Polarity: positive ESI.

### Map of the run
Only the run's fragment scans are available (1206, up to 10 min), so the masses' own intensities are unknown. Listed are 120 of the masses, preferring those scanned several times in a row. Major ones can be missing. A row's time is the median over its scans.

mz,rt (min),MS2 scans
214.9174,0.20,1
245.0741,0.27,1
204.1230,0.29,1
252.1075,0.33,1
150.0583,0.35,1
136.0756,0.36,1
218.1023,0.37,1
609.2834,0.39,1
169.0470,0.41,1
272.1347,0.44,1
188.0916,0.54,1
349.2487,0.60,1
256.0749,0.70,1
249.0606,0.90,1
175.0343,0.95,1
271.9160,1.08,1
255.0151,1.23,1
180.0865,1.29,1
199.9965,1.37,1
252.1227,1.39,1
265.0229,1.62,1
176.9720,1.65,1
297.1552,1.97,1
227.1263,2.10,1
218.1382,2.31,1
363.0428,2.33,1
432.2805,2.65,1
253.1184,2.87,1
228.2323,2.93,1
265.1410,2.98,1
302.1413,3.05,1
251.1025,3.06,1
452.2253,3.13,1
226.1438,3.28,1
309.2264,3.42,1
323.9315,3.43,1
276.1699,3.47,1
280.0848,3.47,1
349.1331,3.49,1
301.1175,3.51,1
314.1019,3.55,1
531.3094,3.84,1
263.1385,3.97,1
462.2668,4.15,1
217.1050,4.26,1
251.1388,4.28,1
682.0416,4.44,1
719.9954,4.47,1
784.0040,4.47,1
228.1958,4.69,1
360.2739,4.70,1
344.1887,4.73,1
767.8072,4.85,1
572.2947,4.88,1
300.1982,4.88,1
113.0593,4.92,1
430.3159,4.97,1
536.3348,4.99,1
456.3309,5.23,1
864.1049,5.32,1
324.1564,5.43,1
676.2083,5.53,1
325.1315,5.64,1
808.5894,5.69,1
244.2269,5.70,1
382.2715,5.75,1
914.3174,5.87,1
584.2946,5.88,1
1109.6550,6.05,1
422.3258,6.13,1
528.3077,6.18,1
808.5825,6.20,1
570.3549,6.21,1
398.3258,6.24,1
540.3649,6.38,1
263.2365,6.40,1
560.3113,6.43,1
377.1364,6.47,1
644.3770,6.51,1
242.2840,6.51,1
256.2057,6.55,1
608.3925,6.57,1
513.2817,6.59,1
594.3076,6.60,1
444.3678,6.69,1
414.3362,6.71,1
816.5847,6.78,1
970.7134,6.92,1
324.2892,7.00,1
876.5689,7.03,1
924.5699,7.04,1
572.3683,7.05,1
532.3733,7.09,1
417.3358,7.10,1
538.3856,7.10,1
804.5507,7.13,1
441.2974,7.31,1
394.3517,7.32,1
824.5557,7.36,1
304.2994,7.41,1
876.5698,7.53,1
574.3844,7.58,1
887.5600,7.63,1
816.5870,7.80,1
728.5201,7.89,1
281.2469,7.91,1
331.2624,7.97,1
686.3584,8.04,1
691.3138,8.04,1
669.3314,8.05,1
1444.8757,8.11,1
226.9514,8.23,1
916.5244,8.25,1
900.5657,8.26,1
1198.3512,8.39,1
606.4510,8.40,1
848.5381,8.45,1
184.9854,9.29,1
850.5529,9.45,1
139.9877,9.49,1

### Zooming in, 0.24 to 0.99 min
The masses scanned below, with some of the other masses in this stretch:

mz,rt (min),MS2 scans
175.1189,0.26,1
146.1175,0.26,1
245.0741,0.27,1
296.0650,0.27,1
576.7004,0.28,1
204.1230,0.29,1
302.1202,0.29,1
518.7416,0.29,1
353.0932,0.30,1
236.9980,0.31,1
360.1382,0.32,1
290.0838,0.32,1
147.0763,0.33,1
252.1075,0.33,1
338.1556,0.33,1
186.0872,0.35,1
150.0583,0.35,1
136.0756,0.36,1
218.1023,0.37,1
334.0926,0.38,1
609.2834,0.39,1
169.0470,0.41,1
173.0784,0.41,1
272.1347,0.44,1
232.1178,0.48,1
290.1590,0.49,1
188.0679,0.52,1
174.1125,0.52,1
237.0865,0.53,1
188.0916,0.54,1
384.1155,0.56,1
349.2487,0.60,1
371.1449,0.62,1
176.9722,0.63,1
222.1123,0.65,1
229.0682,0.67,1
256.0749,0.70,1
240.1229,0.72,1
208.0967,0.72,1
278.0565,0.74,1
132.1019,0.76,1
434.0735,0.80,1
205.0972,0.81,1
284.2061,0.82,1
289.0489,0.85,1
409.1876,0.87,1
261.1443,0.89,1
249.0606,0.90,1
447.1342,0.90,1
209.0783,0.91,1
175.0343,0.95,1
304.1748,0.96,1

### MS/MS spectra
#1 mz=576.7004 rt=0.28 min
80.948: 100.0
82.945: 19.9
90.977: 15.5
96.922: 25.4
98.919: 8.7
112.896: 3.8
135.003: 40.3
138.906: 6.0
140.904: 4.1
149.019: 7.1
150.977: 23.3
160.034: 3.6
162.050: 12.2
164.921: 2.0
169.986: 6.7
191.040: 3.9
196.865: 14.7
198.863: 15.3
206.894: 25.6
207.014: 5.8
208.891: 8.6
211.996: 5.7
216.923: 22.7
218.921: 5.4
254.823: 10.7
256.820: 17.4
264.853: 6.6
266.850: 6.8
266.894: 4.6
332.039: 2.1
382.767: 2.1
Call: Reads as inorganic or metal-containing ion. (p = 0.80)

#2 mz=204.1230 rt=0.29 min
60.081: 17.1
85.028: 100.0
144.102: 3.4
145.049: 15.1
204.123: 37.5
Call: Ion formula C9H18NO4+; adduct and structure open. (p = 1.00).
Assigned peaks: m/z 204.123 C9H18NO4+ (precursor) | m/z 145.049 C6H9O4+ (C3H9N lost) | m/z 85.028 C4H5O2+ | m/z 60.081 C3H10N+

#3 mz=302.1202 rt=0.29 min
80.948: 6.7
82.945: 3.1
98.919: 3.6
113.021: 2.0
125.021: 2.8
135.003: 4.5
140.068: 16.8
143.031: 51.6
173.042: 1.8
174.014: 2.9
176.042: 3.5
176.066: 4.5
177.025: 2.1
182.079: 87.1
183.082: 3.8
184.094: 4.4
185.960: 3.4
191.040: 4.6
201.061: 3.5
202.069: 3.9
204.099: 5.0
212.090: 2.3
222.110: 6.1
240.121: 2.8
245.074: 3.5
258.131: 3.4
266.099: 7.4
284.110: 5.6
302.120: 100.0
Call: Ion formula probably C11H21NNaO7+. (p = 0.55).
Assigned peaks: m/z 302.120 C11H21NNaO7+ (precursor) | m/z 284.110 C11H19NNaO6+ (H2O lost) | m/z 222.110 C10H17NNaO3+ (CH4O4 lost) | m/z 202.069 C6H13NNaO5+ | m/z 184.094 C7H15NNaO3+ | m/z 182.079 C7H13NNaO3+ | m/z 143.031 C4H8NaO4+ | m/z 140.068 C5H11NNaO2+

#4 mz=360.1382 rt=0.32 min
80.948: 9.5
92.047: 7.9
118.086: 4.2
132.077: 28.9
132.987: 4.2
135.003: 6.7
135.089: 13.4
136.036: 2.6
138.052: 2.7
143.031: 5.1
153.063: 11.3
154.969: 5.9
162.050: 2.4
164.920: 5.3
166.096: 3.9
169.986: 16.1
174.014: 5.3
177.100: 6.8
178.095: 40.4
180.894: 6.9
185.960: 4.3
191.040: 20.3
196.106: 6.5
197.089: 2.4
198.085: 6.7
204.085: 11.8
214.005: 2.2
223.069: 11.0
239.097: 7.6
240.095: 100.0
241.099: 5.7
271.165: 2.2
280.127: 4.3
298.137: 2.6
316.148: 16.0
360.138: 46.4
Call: Likely formula C12H23N3O8 ([M+Na]+, ion C12H23N3NaO8+). (p = 0.91). Likely class: Carboxylic acids and derivatives.
Chance of each structure for C12H23N3O8 [M+Na]+: 14% NC(=O)NCCCC(NC1OC(CO)C(O)C(O)C1O)C(=O)O | 13% NC(=O)NCCCC(NC(C=O)C(O)C(O)C(O)CO)C(=O)O (in silico) | 73% something else
Assigned peaks: m/z 360.138 C12H23N3NaO8+ (precursor) | m/z 316.148 C11H23N3NaO6+ (CO2 lost) | m/z 280.127 C11H19N3NaO4+ (CH4O4 lost) | m/z 240.095 C8H15N3NaO4+ | m/z 223.069 C8H12N2NaO4+ | m/z 204.085 C6H15NNaO5+ | m/z 198.085 C6H13N3NaO3+ | m/z 196.106 C7H15N3NaO2+ | m/z 178.095 C7H13N3NaO+ | m/z 177.100 C8H14N2NaO+ | m/z 153.063 C5H10N2NaO2+ | m/z 143.031 C4H8NaO4+ | m/z 135.089 C6H12N2Na+ | m/z 135.003 C2H3N2O5+ | m/z 132.077 C4H10N3O2+ | m/z 118.086 C5H12NO2+ | m/z 92.047 C4H7NNa+

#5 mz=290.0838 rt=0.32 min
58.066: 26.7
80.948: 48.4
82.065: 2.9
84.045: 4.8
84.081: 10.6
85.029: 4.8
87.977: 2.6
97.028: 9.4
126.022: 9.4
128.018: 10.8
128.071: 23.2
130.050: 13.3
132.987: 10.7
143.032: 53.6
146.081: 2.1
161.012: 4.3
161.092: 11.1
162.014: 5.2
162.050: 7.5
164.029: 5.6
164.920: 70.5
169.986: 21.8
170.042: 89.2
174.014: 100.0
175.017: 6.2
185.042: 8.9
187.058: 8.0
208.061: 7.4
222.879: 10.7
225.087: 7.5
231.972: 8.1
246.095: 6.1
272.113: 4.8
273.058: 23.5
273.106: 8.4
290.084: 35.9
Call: Losses from the precursor: NH3 to 273.058. Low-mass fragments fit 130.050 C5H8NO3+, 128.071 C6H10NO2+, 97.028 C5H5O2+, 84.081 C5H10N+, 58.066 C3H8N+.

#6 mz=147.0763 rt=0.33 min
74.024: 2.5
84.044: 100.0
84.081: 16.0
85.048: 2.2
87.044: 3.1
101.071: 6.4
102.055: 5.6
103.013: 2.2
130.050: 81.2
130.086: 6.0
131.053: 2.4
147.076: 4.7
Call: [M+H]+ of Glutamine (C5H10N2O3); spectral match. N=C(O)CCC(N)C(=O)O Isomers are not excluded.
Assigned peaks: m/z 147.076 C5H11N2O3+ (precursor) | m/z 130.050 C5H8NO3+ (NH3 lost) | m/z 102.055 C4H8NO2+ (CH3NO lost) | m/z 101.071 C4H9N2O+ (CH2O2 lost) | m/z 84.044 C4H6NO+ (CH5NO2 lost)

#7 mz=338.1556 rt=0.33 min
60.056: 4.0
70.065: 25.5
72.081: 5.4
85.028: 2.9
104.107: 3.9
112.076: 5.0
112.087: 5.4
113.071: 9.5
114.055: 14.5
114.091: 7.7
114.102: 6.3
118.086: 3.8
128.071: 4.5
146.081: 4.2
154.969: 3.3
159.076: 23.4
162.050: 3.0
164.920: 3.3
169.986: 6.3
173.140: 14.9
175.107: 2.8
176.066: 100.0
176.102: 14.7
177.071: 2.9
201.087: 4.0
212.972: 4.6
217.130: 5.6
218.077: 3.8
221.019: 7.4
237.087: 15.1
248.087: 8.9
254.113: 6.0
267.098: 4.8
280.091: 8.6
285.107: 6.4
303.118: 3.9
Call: Elutes with scan 4, and together they fit one molecule, C12H23N3O8, as [M+Na]+ there and [M+H]+ here. So this ion is probably C12H24N3O8+.
Assigned peaks: m/z 267.098 C12H15N2O5+ | m/z 254.113 C11H16N3O4+ | m/z 237.087 C11H13N2O4+ | m/z 176.102 C6H14N3O3+ | m/z 176.066 C5H10N3O4+ | m/z 159.076 C6H11N2O3+ | m/z 146.081 C6H12NO3+ | m/z 128.071 C6H10NO2+ | m/z 114.102 C5H12N3+ | m/z 114.091 C6H12NO+ | m/z 114.055 C5H8NO2+ | m/z 113.071 C5H9N2O+ | m/z 112.087 C5H10N3+ | m/z 112.076 C6H10NO+ | m/z 72.081 C4H10N+ | m/z 70.065 C4H8N+

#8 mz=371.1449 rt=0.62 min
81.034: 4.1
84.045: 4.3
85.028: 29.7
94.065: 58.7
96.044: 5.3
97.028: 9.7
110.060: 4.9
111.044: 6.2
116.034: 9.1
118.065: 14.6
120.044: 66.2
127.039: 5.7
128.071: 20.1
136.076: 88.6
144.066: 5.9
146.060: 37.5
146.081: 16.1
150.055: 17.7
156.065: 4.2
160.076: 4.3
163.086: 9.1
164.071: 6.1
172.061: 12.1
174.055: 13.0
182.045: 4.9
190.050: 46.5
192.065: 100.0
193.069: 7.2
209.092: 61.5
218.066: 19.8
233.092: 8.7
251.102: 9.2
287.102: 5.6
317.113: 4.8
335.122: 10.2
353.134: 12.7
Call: Likely formula C16H22N2O8 ([M+H]+, ion C16H23N2O8+). (p = 0.99).
Chance of each structure for C16H22N2O8 [M+H]+: 19% NC(CC(=O)c1ccccc1NC1OC(CO)C(O)C(O)C1O)C(=O)O | 9% Nc1ccccc1C(=O)CC(NC1OC(CO)C(O)C(O)C1O)C(=O)O (in silico) | 3% Nc1ccccc1C(=O)CC(NCC(=O)C(O)C(O)C(O)CO)C(=O)O (in silico) | 69% something else
Assigned peaks: m/z 353.134 C16H21N2O7+ (H2O lost) | m/z 317.113 C16H17N2O5+ (3 H2O lost) | m/z 287.102 C15H15N2O4+ | m/z 251.102 C12H15N2O4+ | m/z 233.092 C12H13N2O3+ | m/z 218.066 C8H12NO6+ | m/z 209.092 C10H13N2O3+ | m/z 192.065 C10H10NO3+ | m/z 190.050 C10H8NO3+ | m/z 182.045 C8H8NO4+ | m/z 174.055 C10H8NO2+ | m/z 172.061 C7H10NO4+ | m/z 164.071 C9H10NO2+ | m/z 163.086 C9H11N2O+ | m/z 160.076 C10H10NO+ | m/z 156.065 C7H10NO3+ | m/z 150.055 C8H8NO2+ | m/z 146.081 C6H12NO3+ | m/z 146.060 C9H8NO+ | m/z 144.066 C6H10NO3+ | m/z 136.076 C8H10NO+ | m/z 128.071 C6H10NO2+ | m/z 127.039 C6H7O3+ | m/z 120.044 C7H6NO+ | m/z 118.065 C8H8N+ | m/z 116.034 C4H6NO3+ | m/z 111.044 C6H7O2+ | m/z 110.060 C6H8NO+ | m/z 97.028 C5H5O2+ | m/z 96.044 C5H6NO+ | m/z 94.065 C6H8N+ | m/z 85.028 C4H5O2+ | m/z 84.045 C4H6NO+ | m/z 81.034 C5H5O+

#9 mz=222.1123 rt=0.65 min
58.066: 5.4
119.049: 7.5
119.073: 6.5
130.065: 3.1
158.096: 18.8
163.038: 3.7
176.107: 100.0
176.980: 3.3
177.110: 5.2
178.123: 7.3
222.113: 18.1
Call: Ion formula C12H16NO3+; adduct and structure open. (p = 1.00).
Assigned peaks: m/z 222.113 C12H16NO3+ (precursor) | m/z 178.123 C11H16NO+ (CO2 lost) | m/z 176.107 C11H14NO+ (CH2O2 lost) | m/z 158.096 C11H12N+ (CH2O2 + H2O lost) | m/z 119.049 C8H7O+ | m/z 58.066 C3H8N+

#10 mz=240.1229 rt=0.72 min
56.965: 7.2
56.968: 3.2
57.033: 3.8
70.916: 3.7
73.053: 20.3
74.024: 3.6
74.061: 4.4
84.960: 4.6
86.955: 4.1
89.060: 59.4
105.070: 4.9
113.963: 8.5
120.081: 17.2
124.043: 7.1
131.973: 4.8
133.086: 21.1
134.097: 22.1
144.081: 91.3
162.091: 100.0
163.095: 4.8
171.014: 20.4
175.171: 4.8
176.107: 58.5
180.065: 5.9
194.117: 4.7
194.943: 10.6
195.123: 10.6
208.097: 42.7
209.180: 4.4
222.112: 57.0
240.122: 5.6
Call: Likely formula C12H17NO4 ([M+H]+, ion C12H18NO4+). (p = 0.96).
Chance of each structure for C12H17NO4 [M+H]+: 16% COC(O)CNC(Cc1ccccc1)C(=O)O (in silico) | 84% something else
Assigned peaks: m/z 240.122 C12H18NO4+ (precursor) | m/z 222.112 C12H16NO3+ (H2O lost) | m/z 208.097 C11H14NO3+ (CH4O lost) | m/z 194.117 C11H16NO2+ (CH2O2 lost) | m/z 180.065 C9H10NO3+ (C3H8O lost) | m/z 176.107 C11H14NO+ (CH2O2 + H2O lost) | m/z 162.091 C10H12NO+ (C2H6O3 lost) | m/z 144.081 C10H10N+ | m/z 134.097 C9H12N+ | m/z 133.086 C6H13O3+ | m/z 120.081 C8H10N+ | m/z 105.070 C8H9+ | m/z 89.060 C4H9O2+ | m/z 74.061 C3H8NO+

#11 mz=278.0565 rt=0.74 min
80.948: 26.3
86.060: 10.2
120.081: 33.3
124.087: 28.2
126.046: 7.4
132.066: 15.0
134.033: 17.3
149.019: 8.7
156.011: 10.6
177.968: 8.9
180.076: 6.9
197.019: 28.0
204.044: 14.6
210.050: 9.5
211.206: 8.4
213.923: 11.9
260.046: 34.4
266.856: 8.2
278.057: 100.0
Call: Losses from the precursor: H2O to 260.046. Low-mass fragments fit 124.087 C6H10N3+, 120.081 C8H10N+, 86.060 C4H8NO+. Candidate ion formulas, none certain: C10H13N3NaO3S+, score 0.14.

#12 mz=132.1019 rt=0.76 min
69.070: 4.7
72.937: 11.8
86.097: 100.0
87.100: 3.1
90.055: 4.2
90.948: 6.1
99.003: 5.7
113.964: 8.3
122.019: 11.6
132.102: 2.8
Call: Likely formula C6H13NO2 ([M+H]+, ion C6H14NO2+). (p = 0.98). Likely class: Carboxylic acids and derivatives.
Chance of each structure for C6H13NO2 [M+H]+: 29% Leucine, CC(C)CC(N)C(=O)O | 12% Isoleucine, CCC(C)C(N)C(=O)O | 5% Norleucine, CCCCC(N)C(=O)O | 54% something else
Assigned peaks: m/z 132.102 C6H14NO2+ (precursor) | m/z 90.055 C3H8NO2+ (C3H6 lost) | m/z 86.097 C5H12N+ (CH2O2 lost) | m/z 69.070 C5H9+ (CH5NO2 lost)

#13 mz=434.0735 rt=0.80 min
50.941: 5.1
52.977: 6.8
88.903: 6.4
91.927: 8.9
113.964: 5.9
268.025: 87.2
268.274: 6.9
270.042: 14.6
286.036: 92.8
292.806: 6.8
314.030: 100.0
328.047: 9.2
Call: Reads as metal adduct ion. (p = 0.54)

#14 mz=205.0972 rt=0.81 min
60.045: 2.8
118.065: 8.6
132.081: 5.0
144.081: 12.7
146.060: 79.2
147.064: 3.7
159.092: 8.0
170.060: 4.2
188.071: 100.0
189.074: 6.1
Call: Tryptophan, C11H12N2O2, [M+H]+, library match (level 2). SMILES c1cccc2[nH]cc(CC(N)C(=O)O)c12 The isomer O=C(O)CNCc1c[nH]c2ccccc12 fits about as well.
Assigned peaks: m/z 188.071 C11H10NO2+ (NH3 lost) | m/z 170.060 C11H8NO+ (H2O + NH3 lost) | m/z 159.092 C10H11N2+ (CH2O2 lost) | m/z 146.060 C9H8NO+ (C2H5NO lost) | m/z 144.081 C10H10N+ (CH3NO2 lost) | m/z 132.081 C9H10N+ (C2H3NO2 lost) | m/z 118.065 C8H8N+ (C3H5NO2 lost)

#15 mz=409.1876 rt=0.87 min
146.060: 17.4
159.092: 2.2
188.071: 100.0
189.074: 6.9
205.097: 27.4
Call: Comes out with scan 14, and together they fit one molecule, C11H12N2O2, as [M+H]+ there and [2M+H]+ here. That would make the ion C22H25N4O4+.
Assigned peaks: m/z 205.097 C11H13N2O2+ | m/z 188.071 C11H10NO2+ | m/z 146.060 C9H8NO+

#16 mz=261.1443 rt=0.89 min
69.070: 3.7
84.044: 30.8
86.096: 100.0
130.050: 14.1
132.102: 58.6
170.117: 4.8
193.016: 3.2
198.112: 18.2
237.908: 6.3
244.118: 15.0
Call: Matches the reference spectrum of gamma-Glutamylleucine. Formula C11H20N2O5, ion [M+H]+, structure CC(C)CC(N=C(O)CCC(N)C(=O)O)C(=O)O. Regioisomers cannot be ruled out by MS2.
Assigned peaks: m/z 244.118 C11H18NO5+ (NH3 lost) | m/z 198.112 C10H16NO3+ (CH5NO2 lost) | m/z 170.117 C9H16NO2+ (C2H5NO3 lost) | m/z 132.102 C6H14NO2+ | m/z 130.050 C5H8NO3+ | m/z 86.096 C5H12N+ | m/z 84.044 C4H6NO+

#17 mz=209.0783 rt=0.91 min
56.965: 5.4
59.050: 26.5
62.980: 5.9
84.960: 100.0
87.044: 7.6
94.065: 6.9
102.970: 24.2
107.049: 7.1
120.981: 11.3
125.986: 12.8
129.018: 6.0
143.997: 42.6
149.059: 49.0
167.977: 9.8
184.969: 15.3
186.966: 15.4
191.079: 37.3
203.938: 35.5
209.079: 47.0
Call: Low-mass fragments fit 87.044 C4H7O2+, 59.050 C3H7O+.

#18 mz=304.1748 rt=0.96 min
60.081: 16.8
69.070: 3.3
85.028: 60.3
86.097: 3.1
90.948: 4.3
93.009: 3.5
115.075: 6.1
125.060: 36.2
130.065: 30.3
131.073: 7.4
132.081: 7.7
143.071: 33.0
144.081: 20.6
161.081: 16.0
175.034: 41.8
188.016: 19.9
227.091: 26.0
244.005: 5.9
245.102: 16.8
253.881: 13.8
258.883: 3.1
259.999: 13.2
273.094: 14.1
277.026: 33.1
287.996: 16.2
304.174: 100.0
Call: Level 3: CAR 7:1;O2 | C14H25NO6 | [M+H]+.
Assigned peaks: m/z 304.174 C14H26NO6+ (precursor) | m/z 245.102 C11H17O6+ (C3H9N lost) | m/z 227.091 C11H15O5+ | m/z 161.081 C7H13O4+ | m/z 144.081 C10H10N+ | m/z 143.071 C7H11O3+ | m/z 132.081 C9H10N+ | m/z 131.073 C9H9N+• | m/z 130.065 C9H8N+ | m/z 125.060 C7H9O2+ | m/z 115.075 C6H11O2+ | m/z 86.097 C5H12N+ | m/z 85.028 C4H5O2+ | m/z 69.070 C5H9+ | m/z 60.081 C3H10N+

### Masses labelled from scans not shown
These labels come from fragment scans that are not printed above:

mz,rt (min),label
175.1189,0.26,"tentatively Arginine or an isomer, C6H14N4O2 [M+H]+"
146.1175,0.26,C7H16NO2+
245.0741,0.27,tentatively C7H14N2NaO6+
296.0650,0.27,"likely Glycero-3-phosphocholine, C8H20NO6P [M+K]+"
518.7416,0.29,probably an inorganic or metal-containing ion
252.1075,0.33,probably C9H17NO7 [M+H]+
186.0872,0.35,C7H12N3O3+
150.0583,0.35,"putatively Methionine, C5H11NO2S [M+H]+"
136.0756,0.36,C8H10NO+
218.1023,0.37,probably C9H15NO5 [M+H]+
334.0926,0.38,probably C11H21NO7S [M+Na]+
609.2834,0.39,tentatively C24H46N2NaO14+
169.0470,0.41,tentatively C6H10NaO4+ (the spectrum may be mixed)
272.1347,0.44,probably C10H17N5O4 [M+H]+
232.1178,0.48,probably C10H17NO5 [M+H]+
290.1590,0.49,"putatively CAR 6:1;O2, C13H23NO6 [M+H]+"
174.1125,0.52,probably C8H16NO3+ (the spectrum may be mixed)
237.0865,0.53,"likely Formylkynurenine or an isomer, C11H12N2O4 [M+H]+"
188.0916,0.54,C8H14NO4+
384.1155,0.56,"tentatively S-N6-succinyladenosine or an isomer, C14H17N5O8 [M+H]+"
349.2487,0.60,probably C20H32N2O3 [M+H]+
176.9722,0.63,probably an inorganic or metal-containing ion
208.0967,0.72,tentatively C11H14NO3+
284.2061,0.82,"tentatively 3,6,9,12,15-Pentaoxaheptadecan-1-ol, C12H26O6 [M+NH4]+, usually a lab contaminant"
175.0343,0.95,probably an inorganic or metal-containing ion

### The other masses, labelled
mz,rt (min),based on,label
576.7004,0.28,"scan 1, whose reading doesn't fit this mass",not assigned
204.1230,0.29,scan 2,C9H18NO4+
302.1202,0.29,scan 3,tentatively C11H21NNaO7+
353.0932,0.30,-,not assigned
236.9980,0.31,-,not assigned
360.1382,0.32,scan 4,probably C12H23N3O8 [M+Na]+
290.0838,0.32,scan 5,not assigned
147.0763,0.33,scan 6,"putatively Glutamine, C5H10N2O3 [M+H]+"
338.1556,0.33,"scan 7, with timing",probably [M+H]+ of the molecule that gives 360.1382 (C12H23N3O8)
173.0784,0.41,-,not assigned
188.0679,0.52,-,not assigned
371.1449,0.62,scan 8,probably C16H22N2O8 [M+H]+
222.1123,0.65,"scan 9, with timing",probably [M+H-H2O]+ of the molecule that gives 240.1229 (C12H17NO4)
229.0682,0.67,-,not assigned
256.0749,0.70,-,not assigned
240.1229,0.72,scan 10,probably C12H17NO4 [M+H]+
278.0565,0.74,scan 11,not assigned
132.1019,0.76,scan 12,probably C6H13NO2 [M+H]+
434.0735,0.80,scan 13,probably a metal adduct ion
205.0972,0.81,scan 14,"putatively Tryptophan or an isomer, C11H12N2O2 [M+H]+"
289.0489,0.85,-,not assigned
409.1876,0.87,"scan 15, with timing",probably [2M+H]+ of the molecule that gives 205.0972 (putatively Tryptophan or an isomer)
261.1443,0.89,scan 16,"putatively gamma-Glutamylleucine or an isomer, C11H20N2O5 [M+H]+"
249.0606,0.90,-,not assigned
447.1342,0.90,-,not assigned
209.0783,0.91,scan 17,not assigned
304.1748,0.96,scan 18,"CAR 7:1;O2, C14H25NO6 [M+H]+"

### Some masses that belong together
- At 0.32 min, 2 masses probably come from one molecule, C12H23N3O8: 360.1382 [M+Na]+ and 338.1556 [M+H]+.
- At 0.72 min, 2 masses probably come from one molecule, C12H17NO4: 240.1229 [M+H]+ and 222.1123 [M+H-H2O]+.
- At 0.81 min, 2 masses probably come from one molecule, putatively Tryptophan or an isomer (C11H12N2O2): 205.0972 [M+H]+ and 409.1876 [2M+H]+.